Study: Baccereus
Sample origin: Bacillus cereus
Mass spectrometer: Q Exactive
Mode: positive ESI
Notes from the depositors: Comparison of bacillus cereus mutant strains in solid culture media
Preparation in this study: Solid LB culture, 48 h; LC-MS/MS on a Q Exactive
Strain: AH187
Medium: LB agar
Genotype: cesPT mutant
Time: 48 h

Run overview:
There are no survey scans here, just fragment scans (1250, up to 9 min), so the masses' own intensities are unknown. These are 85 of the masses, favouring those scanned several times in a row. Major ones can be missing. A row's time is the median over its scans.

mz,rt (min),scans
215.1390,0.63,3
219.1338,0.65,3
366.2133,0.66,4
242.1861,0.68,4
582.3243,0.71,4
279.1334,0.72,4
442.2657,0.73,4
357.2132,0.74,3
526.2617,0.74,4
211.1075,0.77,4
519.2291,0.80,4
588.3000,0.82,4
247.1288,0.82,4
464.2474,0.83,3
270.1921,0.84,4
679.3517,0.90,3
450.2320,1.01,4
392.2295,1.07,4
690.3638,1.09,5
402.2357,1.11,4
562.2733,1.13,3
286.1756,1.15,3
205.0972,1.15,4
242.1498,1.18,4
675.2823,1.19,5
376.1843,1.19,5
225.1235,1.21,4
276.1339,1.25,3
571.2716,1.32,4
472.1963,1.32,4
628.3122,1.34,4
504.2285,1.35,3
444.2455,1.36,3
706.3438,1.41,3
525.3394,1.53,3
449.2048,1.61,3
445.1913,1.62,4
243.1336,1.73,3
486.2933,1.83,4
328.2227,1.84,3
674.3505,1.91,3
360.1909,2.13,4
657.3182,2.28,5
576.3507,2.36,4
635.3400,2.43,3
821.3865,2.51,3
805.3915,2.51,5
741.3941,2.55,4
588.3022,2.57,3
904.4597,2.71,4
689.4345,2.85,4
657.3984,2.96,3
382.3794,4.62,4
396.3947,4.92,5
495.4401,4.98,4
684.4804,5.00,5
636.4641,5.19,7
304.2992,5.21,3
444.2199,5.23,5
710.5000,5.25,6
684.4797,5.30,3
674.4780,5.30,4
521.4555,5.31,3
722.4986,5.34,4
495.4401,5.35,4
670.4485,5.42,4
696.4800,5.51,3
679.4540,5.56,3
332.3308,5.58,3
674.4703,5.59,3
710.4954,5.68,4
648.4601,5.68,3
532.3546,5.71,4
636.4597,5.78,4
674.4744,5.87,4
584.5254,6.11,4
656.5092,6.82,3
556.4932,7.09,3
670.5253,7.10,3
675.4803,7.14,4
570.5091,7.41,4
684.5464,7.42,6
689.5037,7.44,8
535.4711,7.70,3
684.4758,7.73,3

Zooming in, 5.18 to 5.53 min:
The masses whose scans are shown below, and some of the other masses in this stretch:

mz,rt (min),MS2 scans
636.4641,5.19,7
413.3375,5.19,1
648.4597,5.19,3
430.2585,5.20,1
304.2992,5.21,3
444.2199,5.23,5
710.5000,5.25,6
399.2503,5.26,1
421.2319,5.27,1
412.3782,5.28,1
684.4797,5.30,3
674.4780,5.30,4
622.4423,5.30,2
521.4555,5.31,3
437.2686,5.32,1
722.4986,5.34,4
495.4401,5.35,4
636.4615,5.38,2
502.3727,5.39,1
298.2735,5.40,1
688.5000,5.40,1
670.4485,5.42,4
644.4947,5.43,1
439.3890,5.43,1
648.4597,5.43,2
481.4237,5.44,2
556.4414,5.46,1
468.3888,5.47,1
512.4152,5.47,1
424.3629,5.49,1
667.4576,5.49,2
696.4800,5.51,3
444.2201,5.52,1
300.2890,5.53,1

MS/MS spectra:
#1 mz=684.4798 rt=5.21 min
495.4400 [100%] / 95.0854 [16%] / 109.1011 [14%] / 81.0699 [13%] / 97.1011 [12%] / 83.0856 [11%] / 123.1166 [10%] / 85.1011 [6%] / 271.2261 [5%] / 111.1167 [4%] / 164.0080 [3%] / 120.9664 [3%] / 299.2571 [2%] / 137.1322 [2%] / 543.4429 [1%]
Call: [M+NH4]+ of PG 28:0, C34H67O10P (rule-based lipid annotation).
Peak assignments: 495.4400 C31H59O4+; 271.2261 C16H31O3+; 123.1166 C9H15+; 111.1167 C8H15+; 109.1011 C8H13+; 97.1011 C7H13+; 95.0854 C7H11+; 85.1011 C6H13+; 83.0856 C6H11+; 81.0699 C6H9+

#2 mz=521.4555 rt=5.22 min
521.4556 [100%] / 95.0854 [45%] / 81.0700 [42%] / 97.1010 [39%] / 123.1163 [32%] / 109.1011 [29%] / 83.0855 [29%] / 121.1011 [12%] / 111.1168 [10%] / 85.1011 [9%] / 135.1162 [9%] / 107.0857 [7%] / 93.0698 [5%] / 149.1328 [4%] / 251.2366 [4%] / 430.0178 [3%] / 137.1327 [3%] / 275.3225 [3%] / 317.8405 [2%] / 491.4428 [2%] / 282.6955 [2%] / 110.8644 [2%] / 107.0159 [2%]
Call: The ion is C33H61O4+.
Peak assignments: 521.4556 C33H61O4+ (precursor); 251.2366 C17H31O+; 149.1328 C11H17+; 137.1327 C10H17+; 135.1162 C10H15+; 123.1163 C9H15+; 121.1011 C9H13+; 111.1168 C8H15+; 109.1011 C8H13+; 107.0857 C8H11+; 97.1010 C7H13+; 95.0854 C7H11+; 93.0698 C7H9+; 85.1011 C6H13+; 83.0855 C6H11+; 81.0700 C6H9+

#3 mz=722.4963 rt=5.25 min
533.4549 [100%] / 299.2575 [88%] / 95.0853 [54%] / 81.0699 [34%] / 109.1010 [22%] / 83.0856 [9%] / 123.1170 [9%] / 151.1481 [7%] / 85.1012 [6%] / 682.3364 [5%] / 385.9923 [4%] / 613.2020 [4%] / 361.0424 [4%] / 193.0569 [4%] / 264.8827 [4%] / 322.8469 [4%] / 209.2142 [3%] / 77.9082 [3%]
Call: phosphatidylglycerol (or its isomer BMP); PG 31:2; C37H69O10P; [M+NH4]+. Sum composition; the individual chains are not resolved.
Peak assignments: 533.4549 C34H61O4+; 299.2575 C18H35O3+; 151.1481 C11H19+; 123.1170 C9H15+; 109.1010 C8H13+; 95.0853 C7H11+; 85.1012 C6H13+; 83.0856 C6H11+; 81.0699 C6H9+

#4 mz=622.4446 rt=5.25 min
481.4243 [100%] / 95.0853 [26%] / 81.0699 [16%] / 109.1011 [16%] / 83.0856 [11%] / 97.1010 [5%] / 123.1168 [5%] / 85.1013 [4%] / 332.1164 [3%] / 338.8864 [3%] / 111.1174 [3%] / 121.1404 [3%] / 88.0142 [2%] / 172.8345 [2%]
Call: Level 3: PE 27:0 | C32H64NO8P | [M+H]+.
Peak assignments: 481.4243 C30H57O4+; 123.1168 C9H15+; 109.1011 C8H13+; 97.1010 C7H13+; 95.0853 C7H11+; 85.1013 C6H13+; 83.0856 C6H11+; 81.0699 C6H9+

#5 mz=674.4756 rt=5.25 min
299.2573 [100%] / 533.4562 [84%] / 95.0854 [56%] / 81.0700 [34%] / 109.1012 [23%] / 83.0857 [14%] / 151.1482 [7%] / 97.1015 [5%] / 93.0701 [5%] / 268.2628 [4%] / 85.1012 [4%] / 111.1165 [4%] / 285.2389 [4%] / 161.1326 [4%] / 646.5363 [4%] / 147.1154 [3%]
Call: Level 3: PE 31:2 | C36H68NO8P | [M+H]+. Sum composition; the individual chains are not resolved.
Peak assignments: 533.4562 C34H61O4+; 299.2573 C18H35O3+; 268.2628 C17H34NO+; 151.1482 C11H19+; 111.1165 C8H15+; 109.1012 C8H13+; 97.1015 C7H13+; 95.0854 C7H11+; 93.0701 C7H9+; 85.1012 C6H13+; 83.0857 C6H11+; 81.0700 C6H9+

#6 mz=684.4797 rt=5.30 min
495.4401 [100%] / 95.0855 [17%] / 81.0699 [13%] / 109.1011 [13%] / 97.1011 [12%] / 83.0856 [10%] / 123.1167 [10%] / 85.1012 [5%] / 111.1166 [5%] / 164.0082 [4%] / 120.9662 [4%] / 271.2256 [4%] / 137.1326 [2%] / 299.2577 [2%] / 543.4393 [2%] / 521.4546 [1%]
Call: PG 28:0, C34H67O10P, [M+NH4]+; phosphatidylglycerol (or its isomer BMP) by its class-specific fragments.
Peak assignments: 495.4401 C31H59O4+; 123.1167 C9H15+; 111.1166 C8H15+; 109.1011 C8H13+; 97.1011 C7H13+; 95.0855 C7H11+; 85.1012 C6H13+; 83.0856 C6H11+; 81.0699 C6H9+

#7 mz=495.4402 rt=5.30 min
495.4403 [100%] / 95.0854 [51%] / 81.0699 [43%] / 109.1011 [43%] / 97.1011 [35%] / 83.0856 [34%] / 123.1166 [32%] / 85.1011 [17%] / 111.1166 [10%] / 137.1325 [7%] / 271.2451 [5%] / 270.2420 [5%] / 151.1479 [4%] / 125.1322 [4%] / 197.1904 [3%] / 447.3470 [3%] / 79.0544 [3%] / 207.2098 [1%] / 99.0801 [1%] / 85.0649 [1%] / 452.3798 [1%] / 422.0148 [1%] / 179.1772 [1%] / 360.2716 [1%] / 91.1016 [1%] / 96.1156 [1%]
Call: Ion formula probably C31H59O4+.
Peak assignments: 495.4403 C31H59O4+ (precursor); 197.1904 C13H25O+; 151.1479 C11H19+; 137.1325 C10H17+; 125.1322 C9H17+; 123.1166 C9H15+; 111.1166 C8H15+; 109.1011 C8H13+; 97.1011 C7H13+; 95.0854 C7H11+; 85.1011 C6H13+; 83.0856 C6H11+; 81.0699 C6H9+; 79.0544 C6H7+

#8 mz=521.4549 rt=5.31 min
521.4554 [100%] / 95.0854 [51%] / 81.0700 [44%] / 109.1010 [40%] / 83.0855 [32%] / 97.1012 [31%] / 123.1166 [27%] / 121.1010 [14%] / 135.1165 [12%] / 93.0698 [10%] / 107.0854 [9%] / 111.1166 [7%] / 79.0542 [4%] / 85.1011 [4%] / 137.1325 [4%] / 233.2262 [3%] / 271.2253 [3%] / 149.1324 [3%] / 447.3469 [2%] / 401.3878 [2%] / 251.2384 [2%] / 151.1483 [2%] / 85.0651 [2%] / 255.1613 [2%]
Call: Likely formula C33H62O5 ([M+H-H2O]+, ion C33H61O4+).
Peak assignments: 521.4554 C33H61O4+ (precursor); 233.2262 C17H29+; 149.1324 C11H17+; 137.1325 C10H17+; 135.1165 C10H15+; 123.1166 C9H15+; 121.1010 C9H13+; 111.1166 C8H15+; 109.1010 C8H13+; 107.0854 C8H11+; 97.1012 C7H13+; 95.0854 C7H11+; 93.0698 C7H9+; 85.1011 C6H13+; 83.0855 C6H11+; 81.0700 C6H9+; 79.0542 C6H7+

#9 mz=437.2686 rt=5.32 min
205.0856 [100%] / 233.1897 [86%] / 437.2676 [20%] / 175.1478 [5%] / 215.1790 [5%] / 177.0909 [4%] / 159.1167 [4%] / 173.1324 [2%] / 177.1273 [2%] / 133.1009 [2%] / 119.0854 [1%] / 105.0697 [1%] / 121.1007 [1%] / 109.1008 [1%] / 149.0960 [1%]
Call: The ion is C28H37O4+.
Peak assignments: 437.2676 C28H37O4+ (precursor); 233.1897 C16H25O+; 215.1790 C16H23+; 205.0856 C12H13O3+; 177.0909 C11H13O2+; 175.1478 C13H19+

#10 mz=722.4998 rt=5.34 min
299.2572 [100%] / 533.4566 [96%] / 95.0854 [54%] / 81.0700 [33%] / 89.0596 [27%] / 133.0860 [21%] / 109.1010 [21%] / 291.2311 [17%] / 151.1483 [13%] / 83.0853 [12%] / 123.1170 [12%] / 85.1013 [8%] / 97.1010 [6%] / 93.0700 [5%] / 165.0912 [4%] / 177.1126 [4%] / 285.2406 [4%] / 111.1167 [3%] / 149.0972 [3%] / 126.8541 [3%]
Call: PG 31:2, C37H69O10P, [M+NH4]+; phosphatidylglycerol (or its isomer BMP) by its class-specific fragments.
Peak assignments: 533.4566 C34H61O4+; 299.2572 C18H35O3+; 291.2311 C19H31O2+; 165.0912 C10H13O2+; 151.1483 C11H19+; 123.1170 C9H15+; 109.1010 C8H13+; 97.1010 C7H13+; 95.0854 C7H11+; 93.0700 C7H9+; 85.1013 C6H13+; 83.0853 C6H11+; 81.0700 C6H9+

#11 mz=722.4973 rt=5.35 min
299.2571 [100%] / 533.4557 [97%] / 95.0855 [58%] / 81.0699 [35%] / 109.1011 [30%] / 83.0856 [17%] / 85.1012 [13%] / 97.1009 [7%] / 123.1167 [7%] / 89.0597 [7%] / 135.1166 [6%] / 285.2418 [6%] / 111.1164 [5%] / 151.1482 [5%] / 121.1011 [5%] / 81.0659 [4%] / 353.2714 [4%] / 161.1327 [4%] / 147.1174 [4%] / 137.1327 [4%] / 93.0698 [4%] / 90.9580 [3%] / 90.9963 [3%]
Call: PG 31:2, C37H69O10P, [M+NH4]+; phosphatidylglycerol (or its isomer BMP) by its class-specific fragments.
Peak assignments: 533.4557 C34H61O4+; 299.2571 C18H35O3+; 285.2418 C17H33O3+; 161.1327 C12H17+; 151.1482 C11H19+; 147.1174 C11H15+; 135.1166 C10H15+; 123.1167 C9H15+; 121.1011 C9H13+; 111.1164 C8H15+; 109.1011 C8H13+; 97.1009 C7H13+; 95.0855 C7H11+; 85.1012 C6H13+; 83.0856 C6H11+; 81.0699 C6H9+

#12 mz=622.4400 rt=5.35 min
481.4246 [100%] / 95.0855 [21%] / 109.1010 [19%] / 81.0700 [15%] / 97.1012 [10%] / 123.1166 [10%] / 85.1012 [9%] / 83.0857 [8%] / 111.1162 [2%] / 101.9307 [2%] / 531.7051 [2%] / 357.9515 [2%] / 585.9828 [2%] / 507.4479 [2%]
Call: The ion is C32H65NO8P+.
Peak assignments: 481.4246 C30H57O4+; 123.1166 C9H15+; 109.1010 C8H13+; 97.1012 C7H13+; 95.0855 C7H11+; 85.1012 C6H13+; 83.0857 C6H11+; 81.0700 C6H9+

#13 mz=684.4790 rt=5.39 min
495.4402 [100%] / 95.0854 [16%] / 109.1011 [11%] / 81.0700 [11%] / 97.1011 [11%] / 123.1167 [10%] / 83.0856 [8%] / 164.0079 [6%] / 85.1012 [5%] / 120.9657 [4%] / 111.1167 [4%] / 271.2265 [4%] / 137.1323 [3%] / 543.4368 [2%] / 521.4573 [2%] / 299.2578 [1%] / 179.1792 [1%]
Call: Level 3: PG 28:0 | C34H67O10P | [M+NH4]+.
Peak assignments: 495.4402 C31H59O4+; 271.2265 C16H31O3+; 123.1167 C9H15+; 111.1167 C8H15+; 109.1011 C8H13+; 97.1011 C7H13+; 95.0854 C7H11+; 85.1012 C6H13+; 83.0856 C6H11+; 81.0700 C6H9+

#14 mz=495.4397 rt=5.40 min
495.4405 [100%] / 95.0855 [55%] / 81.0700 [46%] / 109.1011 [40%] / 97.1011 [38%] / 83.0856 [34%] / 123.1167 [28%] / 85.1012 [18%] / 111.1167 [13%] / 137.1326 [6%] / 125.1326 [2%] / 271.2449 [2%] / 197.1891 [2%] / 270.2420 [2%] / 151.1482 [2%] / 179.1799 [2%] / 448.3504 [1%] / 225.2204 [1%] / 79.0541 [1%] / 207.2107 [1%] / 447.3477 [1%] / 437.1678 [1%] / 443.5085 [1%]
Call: Ion formula probably C31H59O4+.
Peak assignments: 495.4405 C31H59O4+ (precursor); 137.1326 C10H17+; 123.1167 C9H15+; 111.1167 C8H15+; 109.1011 C8H13+; 97.1011 C7H13+; 95.0855 C7H11+; 85.1012 C6H13+; 83.0856 C6H11+; 81.0700 C6H9+

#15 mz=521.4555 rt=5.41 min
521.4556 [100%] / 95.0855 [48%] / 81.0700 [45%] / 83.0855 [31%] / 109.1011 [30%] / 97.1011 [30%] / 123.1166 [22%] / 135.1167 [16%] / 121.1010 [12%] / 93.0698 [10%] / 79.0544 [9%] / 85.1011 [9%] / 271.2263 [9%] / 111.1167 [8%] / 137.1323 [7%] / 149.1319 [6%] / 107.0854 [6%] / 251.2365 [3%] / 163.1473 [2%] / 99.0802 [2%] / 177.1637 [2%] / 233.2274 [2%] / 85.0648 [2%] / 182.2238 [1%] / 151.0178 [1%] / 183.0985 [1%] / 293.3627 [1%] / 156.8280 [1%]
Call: The ion is C33H61O4+.
Peak assignments: 521.4556 C33H61O4+ (precursor); 271.2263 C16H31O3+; 251.2365 C17H31O+; 177.1637 C13H21+; 163.1473 C12H19+; 149.1319 C11H17+; 137.1323 C10H17+; 135.1167 C10H15+; 123.1166 C9H15+; 121.1010 C9H13+; 111.1167 C8H15+; 109.1011 C8H13+; 107.0854 C8H11+; 99.0802 C6H11O+; 97.1011 C7H13+; 95.0855 C7H11+; 93.0698 C7H9+; 85.1011 C6H13+; 83.0855 C6H11+; 81.0700 C6H9+; 79.0544 C6H7+

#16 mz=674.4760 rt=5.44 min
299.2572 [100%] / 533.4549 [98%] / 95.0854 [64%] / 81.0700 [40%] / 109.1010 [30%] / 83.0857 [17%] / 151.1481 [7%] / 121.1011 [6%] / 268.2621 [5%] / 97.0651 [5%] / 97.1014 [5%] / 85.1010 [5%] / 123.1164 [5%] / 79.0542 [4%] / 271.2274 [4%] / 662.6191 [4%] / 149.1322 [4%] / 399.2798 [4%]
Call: PE 31:2, C36H68NO8P, [M+H]+; phosphatidylethanolamine by its class-specific fragments.
Peak assignments: 533.4549 C34H61O4+; 299.2572 C18H35O3+; 271.2274 C16H31O3+; 268.2621 C17H34NO+; 151.1481 C11H19+; 123.1164 C9H15+; 121.1011 C9H13+; 109.1010 C8H13+; 97.1014 C7H13+; 97.0651 C6H9O+; 95.0854 C7H11+; 85.1010 C6H13+; 83.0857 C6H11+; 81.0700 C6H9+; 79.0542 C6H7+

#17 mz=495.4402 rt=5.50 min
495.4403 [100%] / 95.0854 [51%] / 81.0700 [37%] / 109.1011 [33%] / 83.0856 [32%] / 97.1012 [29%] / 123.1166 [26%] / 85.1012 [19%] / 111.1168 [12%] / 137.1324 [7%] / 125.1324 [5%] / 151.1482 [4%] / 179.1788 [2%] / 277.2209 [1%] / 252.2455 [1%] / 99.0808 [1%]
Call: Ion formula probably C31H59O4+.
Peak assignments: 495.4403 C31H59O4+ (precursor); 151.1482 C11H19+; 137.1324 C10H17+; 125.1324 C9H17+; 123.1166 C9H15+; 111.1168 C8H15+; 109.1011 C8H13+; 97.1012 C7H13+; 95.0854 C7H11+; 85.1012 C6H13+; 83.0856 C6H11+; 81.0700 C6H9+

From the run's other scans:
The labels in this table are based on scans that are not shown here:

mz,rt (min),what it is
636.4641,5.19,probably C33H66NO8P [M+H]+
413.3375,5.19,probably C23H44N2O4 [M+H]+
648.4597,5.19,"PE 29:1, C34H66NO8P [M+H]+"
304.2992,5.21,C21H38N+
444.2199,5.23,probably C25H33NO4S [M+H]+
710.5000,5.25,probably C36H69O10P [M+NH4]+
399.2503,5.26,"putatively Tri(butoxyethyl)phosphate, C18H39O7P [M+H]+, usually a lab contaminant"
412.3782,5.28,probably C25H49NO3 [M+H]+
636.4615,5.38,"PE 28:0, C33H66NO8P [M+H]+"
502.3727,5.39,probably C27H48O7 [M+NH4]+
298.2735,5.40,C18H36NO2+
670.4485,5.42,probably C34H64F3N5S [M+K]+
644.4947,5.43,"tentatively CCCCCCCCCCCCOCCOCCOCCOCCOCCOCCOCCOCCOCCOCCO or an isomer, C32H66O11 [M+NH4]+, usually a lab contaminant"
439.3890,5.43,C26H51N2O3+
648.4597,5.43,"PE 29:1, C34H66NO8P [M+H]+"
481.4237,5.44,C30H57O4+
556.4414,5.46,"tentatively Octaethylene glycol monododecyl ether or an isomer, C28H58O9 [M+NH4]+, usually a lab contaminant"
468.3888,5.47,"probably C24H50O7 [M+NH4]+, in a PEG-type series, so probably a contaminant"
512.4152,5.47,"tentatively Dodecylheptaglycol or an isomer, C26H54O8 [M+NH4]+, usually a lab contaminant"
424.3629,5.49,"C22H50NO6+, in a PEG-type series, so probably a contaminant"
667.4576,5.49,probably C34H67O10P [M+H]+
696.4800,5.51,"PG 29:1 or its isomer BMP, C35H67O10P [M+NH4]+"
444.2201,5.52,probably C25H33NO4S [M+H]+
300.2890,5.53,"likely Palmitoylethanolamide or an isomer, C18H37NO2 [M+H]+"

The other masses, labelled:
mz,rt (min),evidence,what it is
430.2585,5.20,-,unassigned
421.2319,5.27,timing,"probably [M+Na]+ of the molecule that gives 399.2503 (putatively Tri(butoxyethyl)phosphate), usually a lab contaminant"
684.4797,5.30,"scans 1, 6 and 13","PG 28:0 or its isomer BMP, C34H67O10P [M+NH4]+"
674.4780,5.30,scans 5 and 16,"PE 31:2, C36H68NO8P [M+H]+"
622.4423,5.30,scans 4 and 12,"PE 27:0, C32H64NO8P [M+H]+"
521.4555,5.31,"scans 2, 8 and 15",probably C33H62O5 [M+H-H2O]+
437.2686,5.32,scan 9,C28H37O4+
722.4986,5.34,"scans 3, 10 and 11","PG 31:2 or its isomer BMP, C37H69O10P [M+NH4]+"
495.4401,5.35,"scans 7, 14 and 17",tentatively C31H59O4+
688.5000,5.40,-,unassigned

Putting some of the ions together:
- At 5.26 min, 2 masses probably come from one molecule, putatively Tri(butoxyethyl)phosphate (C18H39O7P), usually a lab contaminant: 399.2503 [M+H]+ and 421.2319 [M+Na]+.